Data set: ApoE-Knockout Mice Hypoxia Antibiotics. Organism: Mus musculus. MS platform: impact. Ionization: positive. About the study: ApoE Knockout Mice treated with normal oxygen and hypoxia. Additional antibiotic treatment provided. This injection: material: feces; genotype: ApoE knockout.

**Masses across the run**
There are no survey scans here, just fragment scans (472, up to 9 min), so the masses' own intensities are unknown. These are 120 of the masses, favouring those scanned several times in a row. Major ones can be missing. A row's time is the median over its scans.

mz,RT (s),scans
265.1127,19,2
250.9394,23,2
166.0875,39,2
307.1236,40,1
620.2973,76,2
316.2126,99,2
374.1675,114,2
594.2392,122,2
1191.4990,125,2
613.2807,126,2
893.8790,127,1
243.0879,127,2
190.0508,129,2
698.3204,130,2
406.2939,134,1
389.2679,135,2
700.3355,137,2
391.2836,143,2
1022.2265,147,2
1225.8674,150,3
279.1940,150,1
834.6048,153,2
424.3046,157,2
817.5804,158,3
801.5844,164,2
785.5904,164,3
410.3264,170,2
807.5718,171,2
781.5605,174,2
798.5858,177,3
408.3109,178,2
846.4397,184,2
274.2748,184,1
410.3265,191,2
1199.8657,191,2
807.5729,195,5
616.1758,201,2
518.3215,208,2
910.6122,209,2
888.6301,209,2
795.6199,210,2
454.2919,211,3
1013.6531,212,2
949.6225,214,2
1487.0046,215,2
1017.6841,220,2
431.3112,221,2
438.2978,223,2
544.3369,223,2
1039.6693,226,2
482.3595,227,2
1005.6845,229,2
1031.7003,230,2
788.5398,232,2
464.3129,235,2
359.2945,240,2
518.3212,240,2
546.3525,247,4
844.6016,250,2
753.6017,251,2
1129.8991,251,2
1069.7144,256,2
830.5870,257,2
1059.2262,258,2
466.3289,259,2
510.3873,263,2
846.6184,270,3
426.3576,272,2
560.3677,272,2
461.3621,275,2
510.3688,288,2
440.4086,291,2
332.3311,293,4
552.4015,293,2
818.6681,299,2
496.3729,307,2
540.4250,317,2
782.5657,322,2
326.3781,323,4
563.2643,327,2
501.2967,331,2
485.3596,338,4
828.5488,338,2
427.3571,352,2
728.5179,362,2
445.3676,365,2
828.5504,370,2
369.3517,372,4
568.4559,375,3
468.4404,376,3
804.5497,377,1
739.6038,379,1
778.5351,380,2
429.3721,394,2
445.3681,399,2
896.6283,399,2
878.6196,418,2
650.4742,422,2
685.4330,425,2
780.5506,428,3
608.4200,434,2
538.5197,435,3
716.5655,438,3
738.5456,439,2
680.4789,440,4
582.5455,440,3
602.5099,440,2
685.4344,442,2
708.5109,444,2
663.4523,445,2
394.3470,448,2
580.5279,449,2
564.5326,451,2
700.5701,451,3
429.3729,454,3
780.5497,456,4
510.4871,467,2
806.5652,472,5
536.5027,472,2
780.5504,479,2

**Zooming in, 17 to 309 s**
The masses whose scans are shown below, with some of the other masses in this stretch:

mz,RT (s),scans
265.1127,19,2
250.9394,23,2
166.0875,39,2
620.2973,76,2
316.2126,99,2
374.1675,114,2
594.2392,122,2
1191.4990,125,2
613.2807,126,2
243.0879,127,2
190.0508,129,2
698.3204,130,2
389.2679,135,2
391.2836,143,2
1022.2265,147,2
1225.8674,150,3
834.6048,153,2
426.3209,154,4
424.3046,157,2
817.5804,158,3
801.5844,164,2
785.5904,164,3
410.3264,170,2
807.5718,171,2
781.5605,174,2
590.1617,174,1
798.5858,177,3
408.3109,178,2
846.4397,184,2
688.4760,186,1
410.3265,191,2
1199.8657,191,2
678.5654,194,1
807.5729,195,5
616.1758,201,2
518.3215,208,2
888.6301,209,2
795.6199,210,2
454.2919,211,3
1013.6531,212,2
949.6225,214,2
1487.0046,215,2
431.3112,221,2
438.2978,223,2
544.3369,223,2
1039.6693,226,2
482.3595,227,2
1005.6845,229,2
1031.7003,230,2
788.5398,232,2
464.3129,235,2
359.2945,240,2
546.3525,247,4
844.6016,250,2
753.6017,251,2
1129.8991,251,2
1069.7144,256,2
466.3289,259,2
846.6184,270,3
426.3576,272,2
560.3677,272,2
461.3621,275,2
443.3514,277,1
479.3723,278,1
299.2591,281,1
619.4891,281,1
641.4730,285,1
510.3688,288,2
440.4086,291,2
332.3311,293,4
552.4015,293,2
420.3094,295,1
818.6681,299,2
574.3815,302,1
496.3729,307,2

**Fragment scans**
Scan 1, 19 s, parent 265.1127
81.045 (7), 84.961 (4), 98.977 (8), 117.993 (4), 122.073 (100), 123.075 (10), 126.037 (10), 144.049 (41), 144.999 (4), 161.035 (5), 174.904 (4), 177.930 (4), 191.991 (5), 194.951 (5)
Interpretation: Tentative composition C12H17N4OS+.

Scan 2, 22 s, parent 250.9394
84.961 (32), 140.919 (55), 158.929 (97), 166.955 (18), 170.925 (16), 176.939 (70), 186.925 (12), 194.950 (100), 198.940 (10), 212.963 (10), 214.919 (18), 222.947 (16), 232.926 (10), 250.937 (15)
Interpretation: Reads as inorganic or metal-containing ion.

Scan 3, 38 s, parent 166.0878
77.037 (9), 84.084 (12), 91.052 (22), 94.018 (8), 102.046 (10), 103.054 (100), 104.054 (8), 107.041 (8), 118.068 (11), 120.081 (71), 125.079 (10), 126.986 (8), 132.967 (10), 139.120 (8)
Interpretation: Fragments with one fitting formula: 120.081 C8H10N+, 103.054 C8H7+.

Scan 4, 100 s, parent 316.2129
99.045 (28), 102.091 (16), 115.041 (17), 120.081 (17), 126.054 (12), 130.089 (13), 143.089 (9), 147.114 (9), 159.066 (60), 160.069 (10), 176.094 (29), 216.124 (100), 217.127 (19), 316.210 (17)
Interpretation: Likely formula C16H29NO5 ([M+H]+, ion C16H30NO5+).
Chance of each structure for C16H29NO5 [M+H]+: 0.40 COC(=O)CCC(=O)OCCN1C(C)(C)CC(O)CC1(C)C | 0.06 C=C(CC(=O)OC)OOCCN1C(C)(C)CC(O)CC1(C)C | 0.54 something else

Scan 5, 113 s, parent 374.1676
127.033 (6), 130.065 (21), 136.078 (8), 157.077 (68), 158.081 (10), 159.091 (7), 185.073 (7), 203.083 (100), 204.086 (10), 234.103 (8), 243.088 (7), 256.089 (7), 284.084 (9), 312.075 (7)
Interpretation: Fragments with one fitting formula: 157.077 C10H9N2+, 130.065 C9H8N+.

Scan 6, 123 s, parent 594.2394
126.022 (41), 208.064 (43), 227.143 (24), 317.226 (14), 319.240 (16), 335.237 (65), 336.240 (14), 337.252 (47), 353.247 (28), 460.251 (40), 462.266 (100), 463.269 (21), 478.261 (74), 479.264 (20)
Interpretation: Tentative composition C26H44NO10S2+. Likely class: Steroids and steroid derivatives.

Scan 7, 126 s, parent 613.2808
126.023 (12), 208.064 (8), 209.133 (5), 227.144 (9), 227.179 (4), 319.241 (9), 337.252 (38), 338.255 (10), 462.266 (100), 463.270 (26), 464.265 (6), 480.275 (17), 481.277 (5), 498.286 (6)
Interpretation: [M+NH4]+ of C26H45NO10S2; a weak lead is 3-Sulfocholyltaurine, CC(CCC(=O)NCCS(=O)(=O)O)C1CCC2C3C(O)CC4CC(OS(=O)(=O)O)CCC4(C)C3CC(O)C12C or something close to it. Likely class: Steroids and steroid derivatives.
Chance of each structure for C26H45NO10S2 [M+NH4]+: 0.28 3-Sulfocholyltaurine, CC(CCC(=O)NCCS(=O)(=O)O)C1CCC2C3C(O)CC4CC(OS(=O)(=O)O)CCC4(C)C3CC(O)C12C | 0.14 CC(CCC(=O)NCCS(=O)(=O)O)C1CCC2C3C(OS(=O)(=O)O)CC4CC(O)CCC4(C)C3CC(O)C12C | 0.03 CC(CCC(=O)NCCS(=O)(=O)O)C1CCC2C3C(O)CC4CC(O)CCC4(C)C3CC(OS(=O)(=O)O)C12C (in silico) | 0.55 something else

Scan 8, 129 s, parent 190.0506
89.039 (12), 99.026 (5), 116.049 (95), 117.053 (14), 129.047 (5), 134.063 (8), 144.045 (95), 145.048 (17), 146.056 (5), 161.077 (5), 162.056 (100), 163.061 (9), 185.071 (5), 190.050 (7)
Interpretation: [M+H]+ of C10H7NO3, probably Kynurenic acid, O=C(O)c1cc(=O)c2ccccc2[nH]1. Likely class: Quinolines and derivatives. A better scan would help confirm this.
Chance of each structure for C10H7NO3 [M+H]+: 0.82 Kynurenic acid, O=C(O)c1cc(=O)c2ccccc2[nH]1 | 0.18 something else

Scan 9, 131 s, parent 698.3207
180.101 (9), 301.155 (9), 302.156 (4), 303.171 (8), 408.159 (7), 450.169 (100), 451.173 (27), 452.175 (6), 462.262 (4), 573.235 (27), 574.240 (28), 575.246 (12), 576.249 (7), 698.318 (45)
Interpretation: Likely formula C35H47N5O8S ([M+H]+, ion C35H48N5O8S+).
Chance of each structure for C35H47N5O8S [M+H]+: 0.15 C=CC1=C(C)C(Cc2[nH]c(Cc3[nH]c(CC4NC(=O)C(CC)=C4C)c(C)c3CCC(=O)O)c(CCC(=O)NCCS(=O)(=O)O)c2C)NC1=O (in silico) | 0.85 something else

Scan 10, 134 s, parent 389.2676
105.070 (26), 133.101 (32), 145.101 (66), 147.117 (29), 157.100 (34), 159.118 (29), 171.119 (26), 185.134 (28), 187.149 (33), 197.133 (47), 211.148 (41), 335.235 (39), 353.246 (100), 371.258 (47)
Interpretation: Composition C24H37O4+; not identified further. Likely class: Steroids and steroid derivatives.

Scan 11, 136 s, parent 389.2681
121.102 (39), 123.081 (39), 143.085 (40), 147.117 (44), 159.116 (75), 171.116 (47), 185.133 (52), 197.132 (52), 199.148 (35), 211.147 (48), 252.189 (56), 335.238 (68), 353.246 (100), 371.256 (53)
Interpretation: Likely formula C24H40O6 ([M+H-2H2O]+, ion C24H37O4+). Likely class: Steroids and steroid derivatives.
Chance of each structure for C24H40O6 [M+H-2H2O]+: 0.06 CC(CCC(=O)O)C1(O)CCC2C3C(O)CC4CC(O)CCC4(C)C3CC(O)C21C | 0.04 2b-Hydroxycholate, CC(CCC(=O)O)C1CCC2C3C(O)CC4CC(O)C(O)CC4(C)C3CC(O)C12C | 0.04 1beta-Hydroxycholic acid, CC(CCC(=O)O)C1CCC2C3C(O)CC4CC(O)CC(O)C4(C)C3CC(O)C12C | 0.86 something else

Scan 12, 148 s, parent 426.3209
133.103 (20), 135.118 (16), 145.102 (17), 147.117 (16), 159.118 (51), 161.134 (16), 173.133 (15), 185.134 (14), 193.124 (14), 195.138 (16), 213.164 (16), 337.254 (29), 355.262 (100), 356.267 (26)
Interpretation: [M+NH4]+ of C24H40O5, probably Muricholic acid, CC(CCC(=O)O)C1CCC2C3C(O)C(O)C4CC(O)CCC4(C)C3CCC12C.
Chance of each structure for C24H40O5 [M+NH4]+: 0.71 Muricholic acid, CC(CCC(=O)O)C1CCC2C3C(O)C(O)C4CC(O)CCC4(C)C3CCC12C | 0.05 CC(CCC(=O)O)C1CCC2C3C(O)CC4CC(O)CCC4(C)C3C(O)CC12C | 0.24 something else

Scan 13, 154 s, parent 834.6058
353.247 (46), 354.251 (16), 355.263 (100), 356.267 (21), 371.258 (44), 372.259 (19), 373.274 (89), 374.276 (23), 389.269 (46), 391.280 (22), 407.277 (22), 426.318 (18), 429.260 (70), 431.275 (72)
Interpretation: Elutes with scan 12, and the two masses fit one molecule, C24H40O5, as [M+NH4]+ there and [2M+NH4]+ here. That would make the ion C48H84NO10+.

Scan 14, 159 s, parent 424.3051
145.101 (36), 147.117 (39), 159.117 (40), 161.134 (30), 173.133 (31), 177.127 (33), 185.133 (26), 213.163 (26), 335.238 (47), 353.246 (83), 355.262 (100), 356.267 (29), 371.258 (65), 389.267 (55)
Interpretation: Likely formula C24H38O5 ([M+NH4]+, ion C24H42NO5+). Likely class: Steroids and steroid derivatives.
Chance of each structure for C24H38O5 [M+NH4]+: 0.06 CC(CCC(=O)O)C1CCC2C3C(O)C(=O)C4CC(O)CCC4(C)C3CCC12C | 0.06 CC(CCC(=O)O)C1CCC2C3C(=CC(O)C12C)C1(C)CCC(O)CC1CC3O | 0.88 something else

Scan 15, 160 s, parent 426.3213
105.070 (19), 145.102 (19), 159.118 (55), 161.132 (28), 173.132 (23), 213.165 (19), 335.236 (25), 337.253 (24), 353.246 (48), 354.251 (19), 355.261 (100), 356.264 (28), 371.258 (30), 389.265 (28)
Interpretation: Composition C24H44NO5+; not identified further.

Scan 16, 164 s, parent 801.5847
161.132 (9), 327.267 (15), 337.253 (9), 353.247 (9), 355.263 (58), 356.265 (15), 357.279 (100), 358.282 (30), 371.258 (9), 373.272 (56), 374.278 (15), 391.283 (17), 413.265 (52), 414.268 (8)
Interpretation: Tentative composition C48H81O9+. A better scan would help confirm this.
Chance of each structure for C48H80O9 [M+H]+: 0.25 CC(CCC(=O)O)C1CCC(C)C2C(O)CC3CC(OC(=O)CCC(C)C4CCC5C6C(O)CC7CC(O)CCC7(C)C6CC(O)C45C)CCC3(C)C2CC(O)C1 | 0.75 something else

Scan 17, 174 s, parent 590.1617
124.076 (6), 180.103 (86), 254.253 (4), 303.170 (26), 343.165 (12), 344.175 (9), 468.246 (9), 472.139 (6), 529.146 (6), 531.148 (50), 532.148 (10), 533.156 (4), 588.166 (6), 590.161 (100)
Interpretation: Candidate ion formulas, none certain: C26H28N3O13+ 0.08.

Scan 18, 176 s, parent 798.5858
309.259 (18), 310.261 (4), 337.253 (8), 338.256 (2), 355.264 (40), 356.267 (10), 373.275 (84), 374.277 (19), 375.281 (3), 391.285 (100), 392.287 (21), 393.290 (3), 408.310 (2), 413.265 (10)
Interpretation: Tentative composition C48H80NO8+. Another ion of the same compound would help confirm this.

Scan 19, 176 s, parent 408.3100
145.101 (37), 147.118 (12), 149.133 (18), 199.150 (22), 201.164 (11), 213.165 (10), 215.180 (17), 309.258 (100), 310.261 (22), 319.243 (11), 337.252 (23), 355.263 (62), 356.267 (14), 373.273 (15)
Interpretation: [M+NH4]+ of C24H38O4. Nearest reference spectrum 12-Ketolithocholic acid, CC(CCC(=O)O)C1CCC2C3CCC4CC(O)CCC4(C)C3CC(=O)C12C; the fit is partial, so an isomer is as likely. Compound class: Lipids and lipid-like molecules > Steroids and steroid derivatives.

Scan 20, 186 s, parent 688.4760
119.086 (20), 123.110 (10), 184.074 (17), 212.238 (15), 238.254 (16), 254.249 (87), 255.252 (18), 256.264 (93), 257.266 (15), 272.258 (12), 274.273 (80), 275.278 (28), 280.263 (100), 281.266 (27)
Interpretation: Fragments with one fitting formula: 119.086 C9H11+.

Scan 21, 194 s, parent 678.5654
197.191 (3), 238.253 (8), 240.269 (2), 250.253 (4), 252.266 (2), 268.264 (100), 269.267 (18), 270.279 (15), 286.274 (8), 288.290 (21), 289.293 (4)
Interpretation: Tentatively the lipid HexCer 35:1;O2 (C41H79NO8, [M+H-2H2O]+).

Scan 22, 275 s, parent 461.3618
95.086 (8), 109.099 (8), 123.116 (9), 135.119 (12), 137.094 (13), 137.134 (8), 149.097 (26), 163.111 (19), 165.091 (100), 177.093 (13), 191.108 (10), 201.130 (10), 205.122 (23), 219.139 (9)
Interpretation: Composition C29H49O4+; not identified further. A better scan would help confirm this.
Chance of each structure for C29H48O4 [M+H]+: 0.19 13'-carboxy-alpha-tocopherol, Cc1c(C)c2c(c(C)c1O)CCC(C)(CCCC(C)CCCC(C)CCCC(C)C(=O)O)O2 | 0.81 something else

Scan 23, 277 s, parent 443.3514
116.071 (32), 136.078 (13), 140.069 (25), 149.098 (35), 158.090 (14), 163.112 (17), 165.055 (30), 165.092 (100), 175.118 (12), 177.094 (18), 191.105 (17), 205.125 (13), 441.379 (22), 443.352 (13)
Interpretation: Composition C29H47O3+; not identified further. Much of the strong signal is not assigned to this ion.

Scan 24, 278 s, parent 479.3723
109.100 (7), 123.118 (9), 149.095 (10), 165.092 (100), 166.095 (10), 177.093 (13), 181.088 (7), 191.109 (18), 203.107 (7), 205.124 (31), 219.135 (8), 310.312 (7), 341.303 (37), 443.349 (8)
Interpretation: Likely formula C29H50O5 ([M+H]+, ion C29H51O5+). A better scan would help confirm this.
Chance of each structure for C29H50O5 [M+H]+: 0.17 Cc1c(C)c2c(c(C)c1O)CCC(C)(CCCC(C)CCCC(C)(O)CCC(O)C(C)(C)O)O2 | 0.07 Cc1c(C)c2c(c(C)c1O)CCC(C)(CCCC(CO)CCCC(CO)CCCC(C)CO)O2 | 0.05 CCC(O)C(O)CCC(C)(O)CCCC(C)CCCC1(C)CCc2c(C)c(O)c(C)c(C)c2O1 | 0.71 something else

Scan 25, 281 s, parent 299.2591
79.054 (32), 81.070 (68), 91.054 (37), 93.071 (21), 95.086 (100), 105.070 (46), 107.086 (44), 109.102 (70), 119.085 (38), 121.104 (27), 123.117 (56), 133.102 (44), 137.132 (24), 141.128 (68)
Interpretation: Tentatively 10-Oxooctadecanoic acid, CCCCCCCCC(=O)CCCCCCCCC(=O)O (C18H34O3, [M+H]+). Likely class: Fatty Acyls.
Chance of each structure for C18H34O3 [M+H]+: 0.63 10-Oxooctadecanoic acid, CCCCCCCCC(=O)CCCCCCCCC(=O)O | 0.37 something else

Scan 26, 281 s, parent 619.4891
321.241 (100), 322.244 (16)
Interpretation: Comes out with scan 25, and the two masses fit one molecule, C18H34O3, as [M+H]+ there and [2M+Na]+ here. The ion is then C36H68NaO6+.

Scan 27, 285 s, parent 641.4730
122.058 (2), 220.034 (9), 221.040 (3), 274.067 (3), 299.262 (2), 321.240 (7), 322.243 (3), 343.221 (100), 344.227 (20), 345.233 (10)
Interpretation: Candidate ion formulas, none certain: C35H65N2O8+ 0.16.

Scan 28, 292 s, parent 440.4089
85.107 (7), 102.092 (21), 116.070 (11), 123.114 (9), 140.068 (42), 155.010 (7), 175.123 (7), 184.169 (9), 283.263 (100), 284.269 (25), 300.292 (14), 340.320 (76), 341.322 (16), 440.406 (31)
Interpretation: Tentative composition C27H54NO3+.

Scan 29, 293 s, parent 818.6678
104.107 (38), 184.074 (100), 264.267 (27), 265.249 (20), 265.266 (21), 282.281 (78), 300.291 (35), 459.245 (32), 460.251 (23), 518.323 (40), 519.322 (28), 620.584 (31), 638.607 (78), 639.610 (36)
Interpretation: Losses from the precursor: C6H12O6 to 638.607. Fragments with one fitting formula: 104.107 C5H14NO+.

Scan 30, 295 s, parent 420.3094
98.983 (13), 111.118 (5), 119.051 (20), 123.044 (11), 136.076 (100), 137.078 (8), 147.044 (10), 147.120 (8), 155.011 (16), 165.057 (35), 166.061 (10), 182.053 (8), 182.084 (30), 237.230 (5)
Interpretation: [M+H]+ of C25H41NO4; probably Tyr-C16:0, CCCCCCCCCCCCCCCC(=O)NC(Cc1ccc(O)cc1)C(=O)O or a near isomer. Likely class: Carboxylic acids and derivatives. A better scan would help confirm this.
Chance of each structure for C25H41NO4 [M+H]+: 0.40 Tyr-C16:0, CCCCCCCCCCCCCCCC(=O)NC(Cc1ccc(O)cc1)C(=O)O | 0.04 ethyl 3-(4-hydroxyphenyl)-2-(tetradecanoylamino)propanoate, CCCCCCCCCCCCCC(=O)NC(Cc1ccc(O)cc1)C(=O)OCC | 0.56 something else

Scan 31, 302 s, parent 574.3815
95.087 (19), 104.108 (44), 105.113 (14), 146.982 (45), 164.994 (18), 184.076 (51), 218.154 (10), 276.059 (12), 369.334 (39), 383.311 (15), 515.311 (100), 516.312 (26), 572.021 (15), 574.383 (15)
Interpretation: Tentatively the lipid LPC 20:0 or its isomer PC O-20:0 (C28H58NO7P, [M+Na]+).

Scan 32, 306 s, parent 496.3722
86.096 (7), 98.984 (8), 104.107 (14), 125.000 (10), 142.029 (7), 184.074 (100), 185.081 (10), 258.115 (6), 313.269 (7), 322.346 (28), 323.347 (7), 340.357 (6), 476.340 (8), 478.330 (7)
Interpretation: Tentatively the lipid PC O-17:0 (C25H54NO6P, [M+H]+). A better scan would help confirm this.

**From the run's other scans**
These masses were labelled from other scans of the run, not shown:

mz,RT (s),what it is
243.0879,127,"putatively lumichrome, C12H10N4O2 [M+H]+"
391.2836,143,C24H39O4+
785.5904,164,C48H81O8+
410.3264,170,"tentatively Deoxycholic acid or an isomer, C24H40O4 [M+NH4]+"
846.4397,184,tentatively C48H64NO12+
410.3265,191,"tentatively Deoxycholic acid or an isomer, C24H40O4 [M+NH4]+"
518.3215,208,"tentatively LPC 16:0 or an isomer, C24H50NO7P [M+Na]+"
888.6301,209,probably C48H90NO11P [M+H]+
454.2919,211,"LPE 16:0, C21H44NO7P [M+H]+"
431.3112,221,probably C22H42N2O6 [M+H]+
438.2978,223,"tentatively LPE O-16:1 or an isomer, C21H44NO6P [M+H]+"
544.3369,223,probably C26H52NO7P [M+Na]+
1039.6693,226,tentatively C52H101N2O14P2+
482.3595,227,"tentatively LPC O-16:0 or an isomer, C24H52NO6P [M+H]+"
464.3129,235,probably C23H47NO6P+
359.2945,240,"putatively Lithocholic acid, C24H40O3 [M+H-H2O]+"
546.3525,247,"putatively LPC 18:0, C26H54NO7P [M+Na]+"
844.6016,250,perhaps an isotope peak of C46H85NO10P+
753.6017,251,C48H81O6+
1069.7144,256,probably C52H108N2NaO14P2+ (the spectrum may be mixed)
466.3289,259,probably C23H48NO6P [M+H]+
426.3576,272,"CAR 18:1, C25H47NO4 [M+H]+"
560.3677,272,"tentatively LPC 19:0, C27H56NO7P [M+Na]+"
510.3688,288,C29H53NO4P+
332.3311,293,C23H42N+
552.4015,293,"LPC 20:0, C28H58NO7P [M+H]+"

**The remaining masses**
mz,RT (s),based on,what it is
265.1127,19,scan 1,tentatively C12H17N4OS+
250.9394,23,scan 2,probably an inorganic or metal-containing ion
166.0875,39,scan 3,no label
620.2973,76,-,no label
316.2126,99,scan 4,probably C16H29NO5 [M+H]+
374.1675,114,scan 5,no label
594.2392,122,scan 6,tentatively C26H44NO10S2+
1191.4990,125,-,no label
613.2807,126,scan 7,"tentatively 3-Sulfocholyltaurine or an isomer, C26H45NO10S2 [M+NH4]+"
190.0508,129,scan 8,"likely Kynurenic acid, C10H7NO3 [M+H]+"
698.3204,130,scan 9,probably C35H47N5O8S [M+H]+
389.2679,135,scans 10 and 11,probably C24H40O6 [M+H-2H2O]+
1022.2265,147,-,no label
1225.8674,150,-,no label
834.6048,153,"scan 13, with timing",probably [2M+NH4]+ of the molecule that gives 426.3209 (likely Muricholic acid)
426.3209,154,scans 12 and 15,"likely Muricholic acid, C24H40O5 [M+NH4]+"
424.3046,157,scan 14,probably C24H38O5 [M+NH4]+
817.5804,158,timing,probably [2M+H]+ of the molecule that gives 426.3209 (likely Muricholic acid)
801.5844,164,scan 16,tentatively C48H81O9+
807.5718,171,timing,probably [2M+Na]+ of the molecule that gives 410.3264 (tentatively Deoxycholic acid or an isomer)
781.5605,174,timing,probably [2M+H]+ of the molecule that gives 408.3109 (tentatively 12-Ketolithocholic acid or an isomer)
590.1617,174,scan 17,no label
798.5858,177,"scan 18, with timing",probably [2M+NH4]+ of the molecule that gives 408.3109 (tentatively 12-Ketolithocholic acid or an isomer)
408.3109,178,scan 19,"tentatively 12-Ketolithocholic acid or an isomer, C24H38O4 [M+NH4]+"
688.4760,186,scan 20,no label
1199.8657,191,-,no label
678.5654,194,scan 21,"tentatively HexCer 35:1;O2, C41H79NO8 [M+H-2H2O]+"
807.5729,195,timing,probably [2M+Na]+ of the molecule that gives 410.3265 (tentatively Deoxycholic acid or an isomer)
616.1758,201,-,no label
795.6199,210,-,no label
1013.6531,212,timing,probably [2M+Na]+ of the molecule that gives 518.3215 (tentatively LPC 16:0 or an isomer)
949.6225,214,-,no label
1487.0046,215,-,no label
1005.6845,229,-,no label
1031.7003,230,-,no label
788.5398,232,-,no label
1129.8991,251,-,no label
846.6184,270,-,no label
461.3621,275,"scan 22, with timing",probably [M+H-H2O]+ of the molecule that gives 479.3723 (C29H50O5)
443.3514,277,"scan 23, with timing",probably [M+H-2H2O]+ of the molecule that gives 479.3723 (C29H50O5)
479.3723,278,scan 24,probably C29H50O5 [M+H]+
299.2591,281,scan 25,"tentatively 10-Oxooctadecanoic acid, C18H34O3 [M+H]+"
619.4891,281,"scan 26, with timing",probably [2M+Na]+ of the molecule that gives 299.2591 (tentatively 10-Oxooctadecanoic acid)
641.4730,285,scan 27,no label
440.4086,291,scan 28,tentatively C27H54NO3+
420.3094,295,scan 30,"likely Tyr-C16:0 or an isomer, C25H41NO4 [M+H]+"
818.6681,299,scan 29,no label
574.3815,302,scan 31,"tentatively LPC 20:0 or its isomer PC O-20:0, C28H58NO7P [M+Na]+"
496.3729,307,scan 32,"tentatively PC O-17:0, C25H54NO6P [M+H]+"

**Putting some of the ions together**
- At 154 s, 3 masses probably come from one molecule, likely Muricholic acid (C24H40O5): 426.3209 [M+NH4]+, 817.5804 [2M+H]+ and 834.6048 [2M+NH4]+.
- At 170 s, 2 masses probably come from one molecule, tentatively Deoxycholic acid or an isomer (C24H40O4): 410.3264 [M+NH4]+ and 807.5718 [2M+Na]+.
- At 178 s, 3 masses probably come from one molecule, tentatively 12-Ketolithocholic acid or an isomer (C24H38O4): 408.3109 [M+NH4]+, 781.5605 [2M+H]+ and 798.5858 [2M+NH4]+.
- At 191 s, 2 masses probably come from one molecule, tentatively Deoxycholic acid or an isomer (C24H40O4): 410.3265 [M+NH4]+ and 807.5729 [2M+Na]+.
- At 208 s, 2 masses probably come from one molecule, tentatively LPC 16:0 or an isomer (C24H50NO7P): 518.3215 [M+Na]+ and 1013.6531 [2M+Na]+.
- At 278 s, 3 masses probably come from one molecule, C29H50O5: 479.3723 [M+H]+, 461.3621 [M+H-H2O]+ and 443.3514 [M+H-2H2O]+.
- At 281 s, 2 masses probably come from one molecule, tentatively 10-Oxooctadecanoic acid (C18H34O3): 299.2591 [M+H]+ and 619.4891 [2M+Na]+.